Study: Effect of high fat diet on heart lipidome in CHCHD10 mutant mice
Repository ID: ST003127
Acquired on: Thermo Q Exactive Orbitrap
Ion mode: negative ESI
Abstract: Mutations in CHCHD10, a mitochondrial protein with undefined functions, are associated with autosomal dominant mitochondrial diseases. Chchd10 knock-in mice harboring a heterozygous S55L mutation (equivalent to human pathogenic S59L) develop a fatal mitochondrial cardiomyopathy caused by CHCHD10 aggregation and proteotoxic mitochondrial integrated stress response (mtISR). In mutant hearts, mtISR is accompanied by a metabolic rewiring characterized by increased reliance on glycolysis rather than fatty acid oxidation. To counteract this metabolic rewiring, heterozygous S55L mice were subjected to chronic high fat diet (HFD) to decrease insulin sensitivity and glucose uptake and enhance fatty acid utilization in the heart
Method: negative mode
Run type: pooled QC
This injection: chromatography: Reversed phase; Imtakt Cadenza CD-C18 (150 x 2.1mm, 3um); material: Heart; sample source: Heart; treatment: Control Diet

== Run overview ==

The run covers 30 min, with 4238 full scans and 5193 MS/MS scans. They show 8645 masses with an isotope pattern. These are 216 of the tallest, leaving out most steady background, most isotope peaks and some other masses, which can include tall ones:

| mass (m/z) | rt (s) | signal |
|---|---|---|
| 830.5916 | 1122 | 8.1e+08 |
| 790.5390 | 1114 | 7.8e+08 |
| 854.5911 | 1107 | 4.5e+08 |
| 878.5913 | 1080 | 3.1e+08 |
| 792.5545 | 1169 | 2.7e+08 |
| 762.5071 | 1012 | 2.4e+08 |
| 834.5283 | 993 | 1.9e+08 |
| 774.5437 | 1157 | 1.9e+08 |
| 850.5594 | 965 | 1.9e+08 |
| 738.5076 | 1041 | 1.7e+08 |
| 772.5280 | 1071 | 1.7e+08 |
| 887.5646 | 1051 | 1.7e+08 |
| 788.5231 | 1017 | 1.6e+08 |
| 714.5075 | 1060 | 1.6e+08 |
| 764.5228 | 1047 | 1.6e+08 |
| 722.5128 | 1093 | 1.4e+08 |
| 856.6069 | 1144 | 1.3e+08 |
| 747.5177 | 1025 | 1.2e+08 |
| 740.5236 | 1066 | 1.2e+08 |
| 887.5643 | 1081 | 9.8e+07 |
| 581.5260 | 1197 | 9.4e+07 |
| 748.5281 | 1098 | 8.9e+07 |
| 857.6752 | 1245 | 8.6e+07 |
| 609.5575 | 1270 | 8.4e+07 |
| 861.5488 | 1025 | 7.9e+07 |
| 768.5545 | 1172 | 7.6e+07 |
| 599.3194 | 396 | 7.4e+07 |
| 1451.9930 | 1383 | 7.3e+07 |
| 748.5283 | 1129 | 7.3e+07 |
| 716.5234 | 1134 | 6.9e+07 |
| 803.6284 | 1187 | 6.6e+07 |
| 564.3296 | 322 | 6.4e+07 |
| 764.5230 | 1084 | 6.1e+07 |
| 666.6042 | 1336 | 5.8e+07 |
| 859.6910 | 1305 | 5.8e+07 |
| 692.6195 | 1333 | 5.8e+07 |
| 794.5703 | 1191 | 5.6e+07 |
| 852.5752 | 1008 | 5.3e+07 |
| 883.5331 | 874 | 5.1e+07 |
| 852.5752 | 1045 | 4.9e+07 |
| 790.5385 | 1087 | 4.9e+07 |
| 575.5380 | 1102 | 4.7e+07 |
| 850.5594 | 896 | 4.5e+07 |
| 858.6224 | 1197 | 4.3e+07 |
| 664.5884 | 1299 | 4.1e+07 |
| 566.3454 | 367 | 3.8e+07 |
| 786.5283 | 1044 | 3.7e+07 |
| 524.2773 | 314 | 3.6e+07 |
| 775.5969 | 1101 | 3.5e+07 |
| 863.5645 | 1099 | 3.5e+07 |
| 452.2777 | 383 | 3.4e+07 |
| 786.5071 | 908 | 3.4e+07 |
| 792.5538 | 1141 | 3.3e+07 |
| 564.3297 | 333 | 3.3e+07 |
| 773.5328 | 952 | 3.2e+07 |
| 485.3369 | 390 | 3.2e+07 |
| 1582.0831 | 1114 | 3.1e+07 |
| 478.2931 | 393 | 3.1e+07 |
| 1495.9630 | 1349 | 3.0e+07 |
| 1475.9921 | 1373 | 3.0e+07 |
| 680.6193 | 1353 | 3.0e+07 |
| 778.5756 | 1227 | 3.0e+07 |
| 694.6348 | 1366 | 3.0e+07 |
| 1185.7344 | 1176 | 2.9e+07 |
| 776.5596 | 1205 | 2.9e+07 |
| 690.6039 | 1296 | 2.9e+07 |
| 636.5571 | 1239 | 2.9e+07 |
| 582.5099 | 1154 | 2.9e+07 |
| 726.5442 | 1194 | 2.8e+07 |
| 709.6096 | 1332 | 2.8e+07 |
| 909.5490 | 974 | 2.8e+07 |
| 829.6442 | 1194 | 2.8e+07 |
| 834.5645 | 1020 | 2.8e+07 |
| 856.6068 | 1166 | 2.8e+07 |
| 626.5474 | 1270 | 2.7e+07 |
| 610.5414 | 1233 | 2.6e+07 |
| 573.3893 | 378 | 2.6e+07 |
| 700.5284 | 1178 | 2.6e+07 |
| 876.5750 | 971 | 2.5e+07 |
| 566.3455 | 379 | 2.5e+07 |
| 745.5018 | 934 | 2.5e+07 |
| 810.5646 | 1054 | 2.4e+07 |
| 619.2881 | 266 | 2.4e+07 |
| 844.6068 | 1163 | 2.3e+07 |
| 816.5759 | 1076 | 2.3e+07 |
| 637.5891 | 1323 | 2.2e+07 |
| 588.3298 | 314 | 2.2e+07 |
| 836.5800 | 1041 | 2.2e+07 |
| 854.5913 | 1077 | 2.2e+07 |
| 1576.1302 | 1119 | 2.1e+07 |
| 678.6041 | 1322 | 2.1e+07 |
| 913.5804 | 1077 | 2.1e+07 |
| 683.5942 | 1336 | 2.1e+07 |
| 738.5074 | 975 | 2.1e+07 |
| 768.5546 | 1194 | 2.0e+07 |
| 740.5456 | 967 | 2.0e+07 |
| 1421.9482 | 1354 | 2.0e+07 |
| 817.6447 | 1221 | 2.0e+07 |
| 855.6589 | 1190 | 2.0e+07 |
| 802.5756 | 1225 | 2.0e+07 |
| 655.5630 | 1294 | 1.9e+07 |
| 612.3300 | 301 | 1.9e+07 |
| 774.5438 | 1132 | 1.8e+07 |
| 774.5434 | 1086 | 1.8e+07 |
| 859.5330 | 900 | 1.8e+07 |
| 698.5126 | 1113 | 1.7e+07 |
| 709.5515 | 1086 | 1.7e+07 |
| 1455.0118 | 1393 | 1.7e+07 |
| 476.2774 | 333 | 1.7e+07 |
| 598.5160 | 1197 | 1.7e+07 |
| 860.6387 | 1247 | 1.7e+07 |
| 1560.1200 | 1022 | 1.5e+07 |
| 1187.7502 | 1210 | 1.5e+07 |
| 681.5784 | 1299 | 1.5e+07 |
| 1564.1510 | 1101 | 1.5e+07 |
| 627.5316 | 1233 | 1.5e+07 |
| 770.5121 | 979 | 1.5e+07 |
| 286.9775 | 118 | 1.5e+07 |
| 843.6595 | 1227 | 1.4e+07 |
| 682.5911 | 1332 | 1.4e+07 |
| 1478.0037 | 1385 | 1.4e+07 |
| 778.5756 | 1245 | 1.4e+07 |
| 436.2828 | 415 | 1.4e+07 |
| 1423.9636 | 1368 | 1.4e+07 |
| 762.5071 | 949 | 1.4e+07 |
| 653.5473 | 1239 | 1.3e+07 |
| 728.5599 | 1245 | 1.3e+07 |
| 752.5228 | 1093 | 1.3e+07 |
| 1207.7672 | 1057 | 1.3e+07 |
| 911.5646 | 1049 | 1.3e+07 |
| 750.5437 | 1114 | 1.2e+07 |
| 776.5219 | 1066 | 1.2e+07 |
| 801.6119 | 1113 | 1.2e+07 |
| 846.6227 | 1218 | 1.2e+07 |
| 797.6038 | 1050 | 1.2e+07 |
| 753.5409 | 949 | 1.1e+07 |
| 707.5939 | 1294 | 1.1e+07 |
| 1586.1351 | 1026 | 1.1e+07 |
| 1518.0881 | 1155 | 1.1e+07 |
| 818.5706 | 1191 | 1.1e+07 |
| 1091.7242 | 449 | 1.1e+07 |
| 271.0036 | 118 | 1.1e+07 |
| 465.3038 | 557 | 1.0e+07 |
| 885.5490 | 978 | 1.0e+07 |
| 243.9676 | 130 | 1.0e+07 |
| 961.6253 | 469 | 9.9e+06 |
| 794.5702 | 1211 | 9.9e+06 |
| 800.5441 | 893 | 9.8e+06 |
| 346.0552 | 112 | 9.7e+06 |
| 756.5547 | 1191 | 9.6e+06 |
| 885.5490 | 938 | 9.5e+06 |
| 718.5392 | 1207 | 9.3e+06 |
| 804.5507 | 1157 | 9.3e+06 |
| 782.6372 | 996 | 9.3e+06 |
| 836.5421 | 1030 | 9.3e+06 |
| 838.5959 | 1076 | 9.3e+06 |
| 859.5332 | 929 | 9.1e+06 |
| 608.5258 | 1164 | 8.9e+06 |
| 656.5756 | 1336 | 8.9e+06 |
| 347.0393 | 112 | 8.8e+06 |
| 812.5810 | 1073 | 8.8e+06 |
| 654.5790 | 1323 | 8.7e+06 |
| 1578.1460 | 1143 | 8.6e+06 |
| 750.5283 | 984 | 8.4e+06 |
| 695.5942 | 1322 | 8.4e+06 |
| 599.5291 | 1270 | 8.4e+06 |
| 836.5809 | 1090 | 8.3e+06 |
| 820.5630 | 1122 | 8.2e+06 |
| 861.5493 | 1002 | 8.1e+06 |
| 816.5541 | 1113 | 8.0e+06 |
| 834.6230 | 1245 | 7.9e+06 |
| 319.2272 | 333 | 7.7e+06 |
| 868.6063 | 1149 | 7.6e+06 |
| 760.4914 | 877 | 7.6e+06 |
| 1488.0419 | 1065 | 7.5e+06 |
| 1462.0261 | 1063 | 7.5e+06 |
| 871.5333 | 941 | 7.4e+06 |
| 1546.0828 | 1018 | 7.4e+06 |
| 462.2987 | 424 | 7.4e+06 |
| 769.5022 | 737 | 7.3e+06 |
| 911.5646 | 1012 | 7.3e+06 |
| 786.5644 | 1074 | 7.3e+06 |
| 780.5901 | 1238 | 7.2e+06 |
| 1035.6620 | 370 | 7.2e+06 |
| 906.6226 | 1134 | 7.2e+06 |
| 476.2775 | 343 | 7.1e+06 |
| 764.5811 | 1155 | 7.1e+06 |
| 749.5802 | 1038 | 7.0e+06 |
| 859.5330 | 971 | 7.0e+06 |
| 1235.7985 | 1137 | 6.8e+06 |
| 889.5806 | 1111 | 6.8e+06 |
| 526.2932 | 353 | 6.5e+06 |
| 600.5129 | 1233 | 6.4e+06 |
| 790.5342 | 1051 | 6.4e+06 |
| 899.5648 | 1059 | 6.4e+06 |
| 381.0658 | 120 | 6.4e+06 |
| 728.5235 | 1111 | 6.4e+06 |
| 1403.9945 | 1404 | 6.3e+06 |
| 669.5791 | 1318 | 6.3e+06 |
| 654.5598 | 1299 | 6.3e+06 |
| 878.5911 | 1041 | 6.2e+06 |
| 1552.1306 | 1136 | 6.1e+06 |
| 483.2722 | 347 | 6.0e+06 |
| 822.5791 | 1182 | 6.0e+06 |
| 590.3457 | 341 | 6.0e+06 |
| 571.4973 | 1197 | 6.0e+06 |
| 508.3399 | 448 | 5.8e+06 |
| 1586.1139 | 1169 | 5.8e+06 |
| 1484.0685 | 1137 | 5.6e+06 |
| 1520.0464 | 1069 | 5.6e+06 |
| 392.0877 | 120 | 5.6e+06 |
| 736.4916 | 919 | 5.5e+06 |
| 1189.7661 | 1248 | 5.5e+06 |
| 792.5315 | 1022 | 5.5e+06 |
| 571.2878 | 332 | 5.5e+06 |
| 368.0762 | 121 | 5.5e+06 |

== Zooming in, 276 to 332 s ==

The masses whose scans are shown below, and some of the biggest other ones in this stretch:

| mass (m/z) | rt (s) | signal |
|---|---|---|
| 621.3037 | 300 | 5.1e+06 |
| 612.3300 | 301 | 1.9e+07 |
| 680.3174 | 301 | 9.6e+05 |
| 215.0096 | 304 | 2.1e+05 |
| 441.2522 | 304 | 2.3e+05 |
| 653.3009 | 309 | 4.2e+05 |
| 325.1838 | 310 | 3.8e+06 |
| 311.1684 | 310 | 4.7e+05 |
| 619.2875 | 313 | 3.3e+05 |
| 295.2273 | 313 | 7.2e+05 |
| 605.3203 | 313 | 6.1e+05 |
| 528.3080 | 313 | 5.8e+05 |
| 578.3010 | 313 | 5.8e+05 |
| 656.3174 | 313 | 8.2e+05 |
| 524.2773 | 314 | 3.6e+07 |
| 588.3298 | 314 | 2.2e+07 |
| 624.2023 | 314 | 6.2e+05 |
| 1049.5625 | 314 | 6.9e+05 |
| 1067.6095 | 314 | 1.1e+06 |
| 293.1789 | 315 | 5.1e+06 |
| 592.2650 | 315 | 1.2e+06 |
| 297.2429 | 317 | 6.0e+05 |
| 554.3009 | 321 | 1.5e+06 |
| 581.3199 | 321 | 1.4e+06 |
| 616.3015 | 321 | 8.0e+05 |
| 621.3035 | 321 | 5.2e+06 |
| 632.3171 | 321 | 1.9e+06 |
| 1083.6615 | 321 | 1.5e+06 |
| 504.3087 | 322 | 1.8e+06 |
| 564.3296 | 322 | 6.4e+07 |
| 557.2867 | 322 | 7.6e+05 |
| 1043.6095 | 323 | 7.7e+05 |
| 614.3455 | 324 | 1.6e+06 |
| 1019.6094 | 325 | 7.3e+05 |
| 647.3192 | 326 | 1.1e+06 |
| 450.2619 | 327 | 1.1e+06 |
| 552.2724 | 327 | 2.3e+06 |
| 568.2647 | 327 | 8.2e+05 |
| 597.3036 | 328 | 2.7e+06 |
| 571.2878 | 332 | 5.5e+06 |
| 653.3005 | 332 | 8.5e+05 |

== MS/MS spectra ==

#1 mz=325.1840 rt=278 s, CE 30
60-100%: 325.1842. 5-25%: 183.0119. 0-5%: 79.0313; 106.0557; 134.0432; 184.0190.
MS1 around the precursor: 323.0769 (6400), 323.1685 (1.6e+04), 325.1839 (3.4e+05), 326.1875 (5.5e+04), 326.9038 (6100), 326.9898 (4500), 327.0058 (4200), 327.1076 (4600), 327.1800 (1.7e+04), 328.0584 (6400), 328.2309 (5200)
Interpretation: [M-H]- of C18H30O3S; probably Dodecylbenzenesulfonic acid, CCCCCCCCCCCCc1ccc(S(=O)(=O)O)cc1 or a near isomer. Likely class: Benzene and substituted derivatives.
Ranked candidates for C18H30O3S [M-H]-:
  Dodecylbenzenesulfonic acid, CCCCCCCCCCCCc1ccc(S(=O)(=O)O)cc1, p=44%
  4-dodecan-3-ylbenzenesulfonic acid, CCCCCCCCCC(CC)c1ccc(S(=O)(=O)O)cc1, p=12%
  something else, p=44%
Fragment ions:
  m/z 325.1842 C18H29O3S- precursor
  m/z 184.0190 C8H8O3S-•
  m/z 183.0119 C8H7O3S- (loss of C10H22)

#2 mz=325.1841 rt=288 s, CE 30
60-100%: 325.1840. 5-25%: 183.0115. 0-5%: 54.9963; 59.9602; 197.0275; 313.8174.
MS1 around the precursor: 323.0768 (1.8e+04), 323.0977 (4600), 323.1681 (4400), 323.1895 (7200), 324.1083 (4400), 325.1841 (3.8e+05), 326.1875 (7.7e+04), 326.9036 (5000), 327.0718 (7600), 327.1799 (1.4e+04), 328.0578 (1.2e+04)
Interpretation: Likely formula C18H30O3S ([M-H]-, ion C18H29O3S-). Likely class: Benzene and substituted derivatives.
Ranked candidates for C18H30O3S [M-H]-:
  Dodecylbenzenesulfonic acid, CCCCCCCCCCCCc1ccc(S(=O)(=O)O)cc1, p=44%
  4-dodecan-3-ylbenzenesulfonic acid, CCCCCCCCCC(CC)c1ccc(S(=O)(=O)O)cc1, p=6%
  2-dodecylbenzenesulfonic acid, CCCCCCCCCCCCc1ccccc1S(=O)(=O)O, p=6%
  something else, p=44%
Fragment ions:
  m/z 325.1840 C18H29O3S- precursor
  m/z 197.0275 C9H9O3S- (loss of C9H20)
  m/z 183.0115 C8H7O3S- (loss of C10H22)

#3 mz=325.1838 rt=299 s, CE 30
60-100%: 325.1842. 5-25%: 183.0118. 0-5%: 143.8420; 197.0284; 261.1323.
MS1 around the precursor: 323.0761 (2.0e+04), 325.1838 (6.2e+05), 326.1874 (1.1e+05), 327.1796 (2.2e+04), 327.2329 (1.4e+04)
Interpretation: [M-H]- of C18H30O3S; probably Dodecylbenzenesulfonic acid, CCCCCCCCCCCCc1ccc(S(=O)(=O)O)cc1 or a near isomer. Likely class: Benzene and substituted derivatives.
Ranked candidates for C18H30O3S [M-H]-:
  Dodecylbenzenesulfonic acid, CCCCCCCCCCCCc1ccc(S(=O)(=O)O)cc1, p=44%
  4-dodecan-3-ylbenzenesulfonic acid, CCCCCCCCCC(CC)c1ccc(S(=O)(=O)O)cc1, p=7%
  2-dodecylbenzenesulfonic acid, CCCCCCCCCCCCc1ccccc1S(=O)(=O)O, p=4%
  something else, p=45%
Fragment ions:
  m/z 325.1842 C18H29O3S- precursor
  m/z 261.1323 C16H21OS-
  m/z 197.0284 C9H9O3S- (loss of C9H20)
  m/z 183.0118 C8H7O3S- (loss of C10H22)

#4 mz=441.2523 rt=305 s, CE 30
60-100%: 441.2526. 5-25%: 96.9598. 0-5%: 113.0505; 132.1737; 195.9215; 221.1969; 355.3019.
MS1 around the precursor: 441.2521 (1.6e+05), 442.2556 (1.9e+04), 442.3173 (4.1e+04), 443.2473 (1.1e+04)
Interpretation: Tentative composition C20H41O8S-.
Ranked candidates for C20H42O8S [M-H]-:
  CCCCCCCCCCCCOCCOCCOCCOCCOS(=O)(=O)O, p=16%
  1,1-bis(2-ethoxyethoxy)dodecyl hydrogen sulfate, CCCCCCCCCCCC(OCCOCC)(OCCOCC)OS(=O)(=O)O, p=3%
  something else, p=81%
Fragment ions:
  m/z 441.2526 C20H41O8S- precursor
  m/z 96.9598 HO4S-

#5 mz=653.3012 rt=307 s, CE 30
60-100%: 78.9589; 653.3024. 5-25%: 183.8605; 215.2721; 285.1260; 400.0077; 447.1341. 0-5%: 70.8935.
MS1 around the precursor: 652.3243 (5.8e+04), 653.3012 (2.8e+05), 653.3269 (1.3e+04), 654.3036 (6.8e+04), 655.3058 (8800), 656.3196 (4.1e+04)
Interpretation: Tentative composition C33H51O9P2-.
Fragment ions:
  m/z 653.3024 C33H51O9P2- precursor
  m/z 447.1341 C19H29O8P2-
  m/z 285.1260 C14H22O4P-
  m/z 78.9589 O3P-

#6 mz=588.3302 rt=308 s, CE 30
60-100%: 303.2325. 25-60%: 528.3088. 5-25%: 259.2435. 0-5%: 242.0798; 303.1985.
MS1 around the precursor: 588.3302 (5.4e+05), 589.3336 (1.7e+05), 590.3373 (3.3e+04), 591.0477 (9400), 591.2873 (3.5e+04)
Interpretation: Fragments are those of a lysophosphatidylcholine. Mass fits LPC 20:4, C28H50NO7P, as [M+HCOO]-.
Fragment ions:
  m/z 528.3088 C27H47NO7P- (loss of C2H4O2)
  m/z 303.2325 C20H31O2-
  m/z 259.2435 C19H31-
  m/z 242.0798 C7H17NO6P-

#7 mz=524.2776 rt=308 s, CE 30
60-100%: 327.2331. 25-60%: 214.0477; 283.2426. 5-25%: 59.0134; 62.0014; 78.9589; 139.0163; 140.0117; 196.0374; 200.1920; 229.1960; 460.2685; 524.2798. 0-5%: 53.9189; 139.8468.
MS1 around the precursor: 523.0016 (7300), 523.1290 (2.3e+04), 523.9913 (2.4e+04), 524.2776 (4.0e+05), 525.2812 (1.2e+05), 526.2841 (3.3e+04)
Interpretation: LPE 22:6, C27H44NO7P, [M-H]-; lysophosphatidylethanolamine by its class-specific fragments.
Fragment ions:
  m/z 524.2798 C27H43NO7P- precursor
  m/z 327.2331 C22H31O2- (loss of C5H12NO5P)
  m/z 283.2426 C21H31-
  m/z 229.1960 C17H25-
  m/z 214.0477 C5H13NO6P-
  m/z 196.0374 C5H11NO5P-
  m/z 140.0117 C2H7NO4P-
  m/z 139.0163 C3H8O4P-
  m/z 78.9589 O3P-
  m/z 59.0134 C2H3O2-

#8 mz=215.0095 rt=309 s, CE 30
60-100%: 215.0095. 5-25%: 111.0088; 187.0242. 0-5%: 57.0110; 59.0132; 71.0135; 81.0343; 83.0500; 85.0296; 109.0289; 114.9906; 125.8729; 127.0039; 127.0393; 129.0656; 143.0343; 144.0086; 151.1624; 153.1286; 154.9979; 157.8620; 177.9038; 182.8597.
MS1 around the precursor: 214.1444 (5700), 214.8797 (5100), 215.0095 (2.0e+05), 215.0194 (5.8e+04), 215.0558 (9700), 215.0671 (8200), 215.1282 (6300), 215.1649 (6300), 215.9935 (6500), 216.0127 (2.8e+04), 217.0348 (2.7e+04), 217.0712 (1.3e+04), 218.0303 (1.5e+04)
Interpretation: Tentative composition C10H3N2O4-. A better scan would help confirm this.

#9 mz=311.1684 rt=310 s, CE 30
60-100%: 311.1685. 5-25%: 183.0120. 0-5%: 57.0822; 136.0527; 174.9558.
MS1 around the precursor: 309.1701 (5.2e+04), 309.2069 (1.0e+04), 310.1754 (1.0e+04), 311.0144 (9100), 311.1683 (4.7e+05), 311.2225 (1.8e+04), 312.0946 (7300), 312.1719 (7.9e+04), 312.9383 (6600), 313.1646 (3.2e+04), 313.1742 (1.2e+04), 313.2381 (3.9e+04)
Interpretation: [M-H]- of C17H28O3S; probably C11-LAS, CCCCCCC(CCCC)c1ccc(S(=O)(=O)O)cc1 or a near isomer.
Ranked candidates for C17H28O3S [M-H]-:
  C11-LAS, CCCCCCC(CCCC)c1ccc(S(=O)(=O)O)cc1, p=35%
  4-undecan-3-ylbenzenesulfonic acid, CCCCCCCCC(CC)c1ccc(S(=O)(=O)O)cc1, p=13%
  4-undecylbenzenesulfonic acid, CCCCCCCCCCCc1ccc(S(=O)(=O)O)cc1, p=4%
  something else, p=48%
Fragment ions:
  m/z 311.1685 C17H27O3S- precursor
  m/z 183.0120 C8H7O3S- (loss of C9H20)

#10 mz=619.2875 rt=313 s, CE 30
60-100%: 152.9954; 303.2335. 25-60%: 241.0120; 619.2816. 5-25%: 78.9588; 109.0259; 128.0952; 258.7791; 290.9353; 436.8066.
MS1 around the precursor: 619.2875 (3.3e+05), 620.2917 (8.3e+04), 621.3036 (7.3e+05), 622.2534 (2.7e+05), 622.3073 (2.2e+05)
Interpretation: Fragments are those of a lysophosphatidylinositol. Mass fits LPI 20:4, C29H49O12P, as [M-H]-.
Fragment ions:
  m/z 619.2816 C29H48O12P- precursor
  m/z 303.2335 C20H31O2-
  m/z 241.0120 C6H10O8P-
  m/z 152.9954 C3H6O5P-
  m/z 78.9588 O3P-

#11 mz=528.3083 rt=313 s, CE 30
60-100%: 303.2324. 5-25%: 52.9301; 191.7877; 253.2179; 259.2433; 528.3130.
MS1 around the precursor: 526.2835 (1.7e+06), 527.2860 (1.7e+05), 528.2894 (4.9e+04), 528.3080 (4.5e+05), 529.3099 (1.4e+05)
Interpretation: Elutes with scan 6, which has this ion among its fragments, so it may be a piece broken off in the ion source. Going by this scan only: Candidate ion formulas, none certain: C27H47NO7P- 0.56. The first would be C27H48NO7P as [M-H]-. If C27H47NO7P-: peaks explained: 303.2324 C20H31O2-, 259.2433 C19H31-, 253.2179 C16H29O2-.

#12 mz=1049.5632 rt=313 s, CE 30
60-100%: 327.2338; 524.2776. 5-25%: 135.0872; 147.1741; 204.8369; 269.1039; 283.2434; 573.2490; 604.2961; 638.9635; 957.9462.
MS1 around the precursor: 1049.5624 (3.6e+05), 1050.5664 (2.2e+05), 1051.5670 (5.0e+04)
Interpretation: Comes out with scan 7, and the two masses fit one molecule, C27H44NO7P, as [M-H]- there and [2M-H]- here. The ion is then C54H87N2O14P2-.

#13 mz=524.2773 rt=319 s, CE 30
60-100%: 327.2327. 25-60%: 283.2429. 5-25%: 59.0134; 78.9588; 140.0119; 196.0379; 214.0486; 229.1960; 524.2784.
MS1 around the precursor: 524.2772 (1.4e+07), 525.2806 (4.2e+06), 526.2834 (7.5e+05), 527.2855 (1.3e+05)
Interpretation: Lipid: LPE 22:6 (C27H44NO7P, [M-H]-).
Fragment ions:
  m/z 524.2784 C27H43NO7P- precursor
  m/z 327.2327 C22H31O2- (loss of C5H12NO5P)
  m/z 283.2429 C21H31-
  m/z 229.1960 C17H25-
  m/z 214.0486 C5H13NO6P-
  m/z 196.0379 C5H11NO5P-
  m/z 140.0119 C2H7NO4P-
  m/z 78.9588 O3P-
  m/z 59.0134 C2H3O2-

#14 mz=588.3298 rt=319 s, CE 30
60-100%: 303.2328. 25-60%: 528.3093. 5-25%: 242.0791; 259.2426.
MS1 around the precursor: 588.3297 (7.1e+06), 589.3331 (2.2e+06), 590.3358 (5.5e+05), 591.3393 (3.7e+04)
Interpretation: [M+HCOO]- of LPC 20:4, C28H50NO7P (rule-based lipid annotation).
Fragment ions:
  m/z 528.3093 C27H47NO7P- (loss of C2H4O2)
  m/z 303.2328 C20H31O2-
  m/z 259.2426 C19H31-
  m/z 242.0791 C7H17NO6P-

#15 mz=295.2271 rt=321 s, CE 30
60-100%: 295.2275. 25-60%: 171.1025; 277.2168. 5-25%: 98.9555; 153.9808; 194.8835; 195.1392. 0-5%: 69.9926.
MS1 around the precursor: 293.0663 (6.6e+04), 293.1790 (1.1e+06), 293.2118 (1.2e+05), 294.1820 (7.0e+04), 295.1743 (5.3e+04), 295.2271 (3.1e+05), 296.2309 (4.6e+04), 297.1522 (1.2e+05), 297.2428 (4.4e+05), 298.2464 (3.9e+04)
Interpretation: A weak lead: FA 18:2;O, C18H32O3, [M-H]-.
Fragment ions:
  m/z 295.2275 C18H31O3- precursor
  m/z 277.2168 C18H29O2- (loss of H2O)
  m/z 195.1392 C12H19O2- (loss of C6H12O)
  m/z 171.1025 C9H15O3- (loss of C9H16)

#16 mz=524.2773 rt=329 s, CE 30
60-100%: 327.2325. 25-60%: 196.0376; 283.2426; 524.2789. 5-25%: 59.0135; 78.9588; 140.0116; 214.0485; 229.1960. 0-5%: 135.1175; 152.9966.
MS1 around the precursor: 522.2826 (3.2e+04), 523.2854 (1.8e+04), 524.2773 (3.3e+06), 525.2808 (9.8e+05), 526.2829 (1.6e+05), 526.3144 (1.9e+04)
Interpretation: LPE 22:6, C27H44NO7P, [M-H]-; lysophosphatidylethanolamine by its class-specific fragments.
Fragment ions:
  m/z 524.2789 C27H43NO7P- precursor
  m/z 327.2325 C22H31O2- (loss of C5H12NO5P)
  m/z 283.2426 C21H31-
  m/z 229.1960 C17H25-
  m/z 214.0485 C5H13NO6P-
  m/z 196.0376 C5H11NO5P-
  m/z 140.0116 C2H7NO4P-
  m/z 78.9588 O3P-
  m/z 59.0135 C2H3O2-

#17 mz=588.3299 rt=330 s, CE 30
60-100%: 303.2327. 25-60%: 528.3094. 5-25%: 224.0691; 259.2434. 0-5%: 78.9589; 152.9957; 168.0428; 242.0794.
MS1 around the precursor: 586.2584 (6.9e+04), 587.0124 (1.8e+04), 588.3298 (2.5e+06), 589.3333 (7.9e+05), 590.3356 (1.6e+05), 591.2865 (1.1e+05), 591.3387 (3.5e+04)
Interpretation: lysophosphatidylcholine; LPC 20:4; C28H50NO7P; [M+HCOO]-.
Fragment ions:
  m/z 528.3094 C27H47NO7P- (loss of C2H4O2)
  m/z 303.2327 C20H31O2-
  m/z 259.2434 C19H31-
  m/z 242.0794 C7H17NO6P-
  m/z 224.0691 C7H15NO5P-
  m/z 152.9957 C3H6O5P-
  m/z 78.9589 O3P-

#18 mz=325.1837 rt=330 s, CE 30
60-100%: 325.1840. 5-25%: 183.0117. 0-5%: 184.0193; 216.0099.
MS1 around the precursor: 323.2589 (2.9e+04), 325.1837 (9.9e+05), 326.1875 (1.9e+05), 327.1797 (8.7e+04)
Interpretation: Likely formula C18H30O3S ([M-H]-, ion C18H29O3S-). Likely class: Benzene and substituted derivatives.
Ranked candidates for C18H30O3S [M-H]-:
  4-dodecan-3-ylbenzenesulfonic acid, CCCCCCCCCC(CC)c1ccc(S(=O)(=O)O)cc1, p=9%
  4-dodecan-6-ylbenzenesulfonic acid, CCCCCCC(CCCCC)c1ccc(S(=O)(=O)O)cc1, p=9%
  4-dodecan-2-ylbenzenesulfonic acid, CCCCCCCCCCC(C)c1ccc(S(=O)(=O)O)cc1, p=6%
  Dodecylbenzenesulfonic acid, CCCCCCCCCCCCc1ccc(S(=O)(=O)O)cc1, p=5%
  something else, p=71%
Fragment ions:
  m/z 325.1840 C18H29O3S- precursor
  m/z 183.0117 C8H7O3S- (loss of C10H22)

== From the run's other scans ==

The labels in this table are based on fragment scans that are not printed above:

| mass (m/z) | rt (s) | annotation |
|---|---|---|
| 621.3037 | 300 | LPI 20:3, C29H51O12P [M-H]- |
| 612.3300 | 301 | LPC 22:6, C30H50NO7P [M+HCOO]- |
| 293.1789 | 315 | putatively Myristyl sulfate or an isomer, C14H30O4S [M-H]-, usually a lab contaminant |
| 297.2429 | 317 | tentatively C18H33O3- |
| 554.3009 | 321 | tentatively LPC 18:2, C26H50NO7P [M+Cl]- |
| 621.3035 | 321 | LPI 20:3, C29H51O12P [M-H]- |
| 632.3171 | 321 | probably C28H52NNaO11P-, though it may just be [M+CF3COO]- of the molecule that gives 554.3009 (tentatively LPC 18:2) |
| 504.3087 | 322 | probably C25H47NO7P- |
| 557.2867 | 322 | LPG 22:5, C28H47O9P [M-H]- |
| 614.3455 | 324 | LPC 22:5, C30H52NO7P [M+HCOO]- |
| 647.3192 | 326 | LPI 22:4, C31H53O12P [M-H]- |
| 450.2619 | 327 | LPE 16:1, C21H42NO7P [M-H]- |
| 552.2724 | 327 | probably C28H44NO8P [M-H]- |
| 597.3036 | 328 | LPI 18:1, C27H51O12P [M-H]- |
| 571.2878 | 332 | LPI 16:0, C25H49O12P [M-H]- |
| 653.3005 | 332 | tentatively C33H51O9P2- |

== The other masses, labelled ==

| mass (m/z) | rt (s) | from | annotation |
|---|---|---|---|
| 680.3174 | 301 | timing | probably [M+HCOO+HCOONa]- of the molecule that gives 612.3300 (LPC 22:6) |
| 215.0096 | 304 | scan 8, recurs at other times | tentatively C10H3N2O4- (perhaps background, or a peak's tail) |
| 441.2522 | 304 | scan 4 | tentatively C20H41O8S- |
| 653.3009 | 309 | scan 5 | tentatively C33H51O9P2- |
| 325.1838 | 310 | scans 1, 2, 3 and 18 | likely Dodecylbenzenesulfonic acid or an isomer, C18H30O3S [M-H]-, usually a lab contaminant |
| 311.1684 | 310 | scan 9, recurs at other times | likely C11-LAS or an isomer, C17H28O3S [M-H]-, usually a lab contaminant (perhaps background, or a peak's tail) |
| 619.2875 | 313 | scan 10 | LPI 20:4, C29H49O12P [M-H]- |
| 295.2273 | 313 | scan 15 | tentatively FA 18:2;O, C18H32O3 [M-H]- |
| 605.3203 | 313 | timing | probably [M+NO3]- of the molecule that gives 588.3298 (LPC 20:4) |
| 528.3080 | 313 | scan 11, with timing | probably an in-source fragment of the molecule that gives 588.3298 (LPC 20:4) |
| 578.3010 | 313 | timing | probably [M+Cl]- of the molecule that gives 588.3298 (LPC 20:4) |
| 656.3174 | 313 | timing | probably [M+HCOO+HCOONa]- of the molecule that gives 588.3298 (LPC 20:4) |
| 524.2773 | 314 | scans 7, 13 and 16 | LPE 22:6, C27H44NO7P [M-H]- |
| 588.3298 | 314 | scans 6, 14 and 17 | LPC 20:4, C28H50NO7P [M+HCOO]- |
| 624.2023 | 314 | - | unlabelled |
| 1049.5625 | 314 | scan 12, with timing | probably [2M-H]- of the molecule that gives 524.2773 (LPE 22:6) |
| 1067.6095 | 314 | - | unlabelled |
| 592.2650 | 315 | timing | probably [M-H+HCOONa]- of the molecule that gives 524.2773 (LPE 22:6) |
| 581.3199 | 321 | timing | probably [M+NO3]- of the molecule that gives 554.3009 (tentatively LPC 18:2) |
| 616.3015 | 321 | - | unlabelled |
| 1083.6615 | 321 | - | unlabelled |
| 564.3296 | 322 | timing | probably [M+HCOO]- of the molecule that gives 554.3009 (tentatively LPC 18:2) |
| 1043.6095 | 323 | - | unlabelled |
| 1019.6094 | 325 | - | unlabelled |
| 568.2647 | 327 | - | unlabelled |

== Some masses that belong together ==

- At 301 s, 2 masses probably come from one molecule, LPC 22:6 (C30H50NO7P): 612.3300 [M+HCOO]- and 680.3174 [M+HCOO+HCOONa]-.
- At 314 s, 3 masses probably come from one molecule, LPE 22:6 (C27H44NO7P): 524.2773 [M-H]-, 592.2650 [M-H+HCOONa]- and 1049.5625 [2M-H]-.
- At 314 s, 5 masses probably come from one molecule, LPC 20:4 (C28H50NO7P): 588.3298 [M+HCOO]-, 578.3010 [M+Cl]-, 605.3203 [M+NO3]-, 656.3174 [M+HCOO+HCOONa]- and 528.3080 fragment.
- At 321 s, 3 masses probably come from one molecule, tentatively LPC 18:2 (C26H50NO7P): 554.3009 [M+Cl]-, 564.3296 [M+HCOO]- and 581.3199 [M+NO3]-.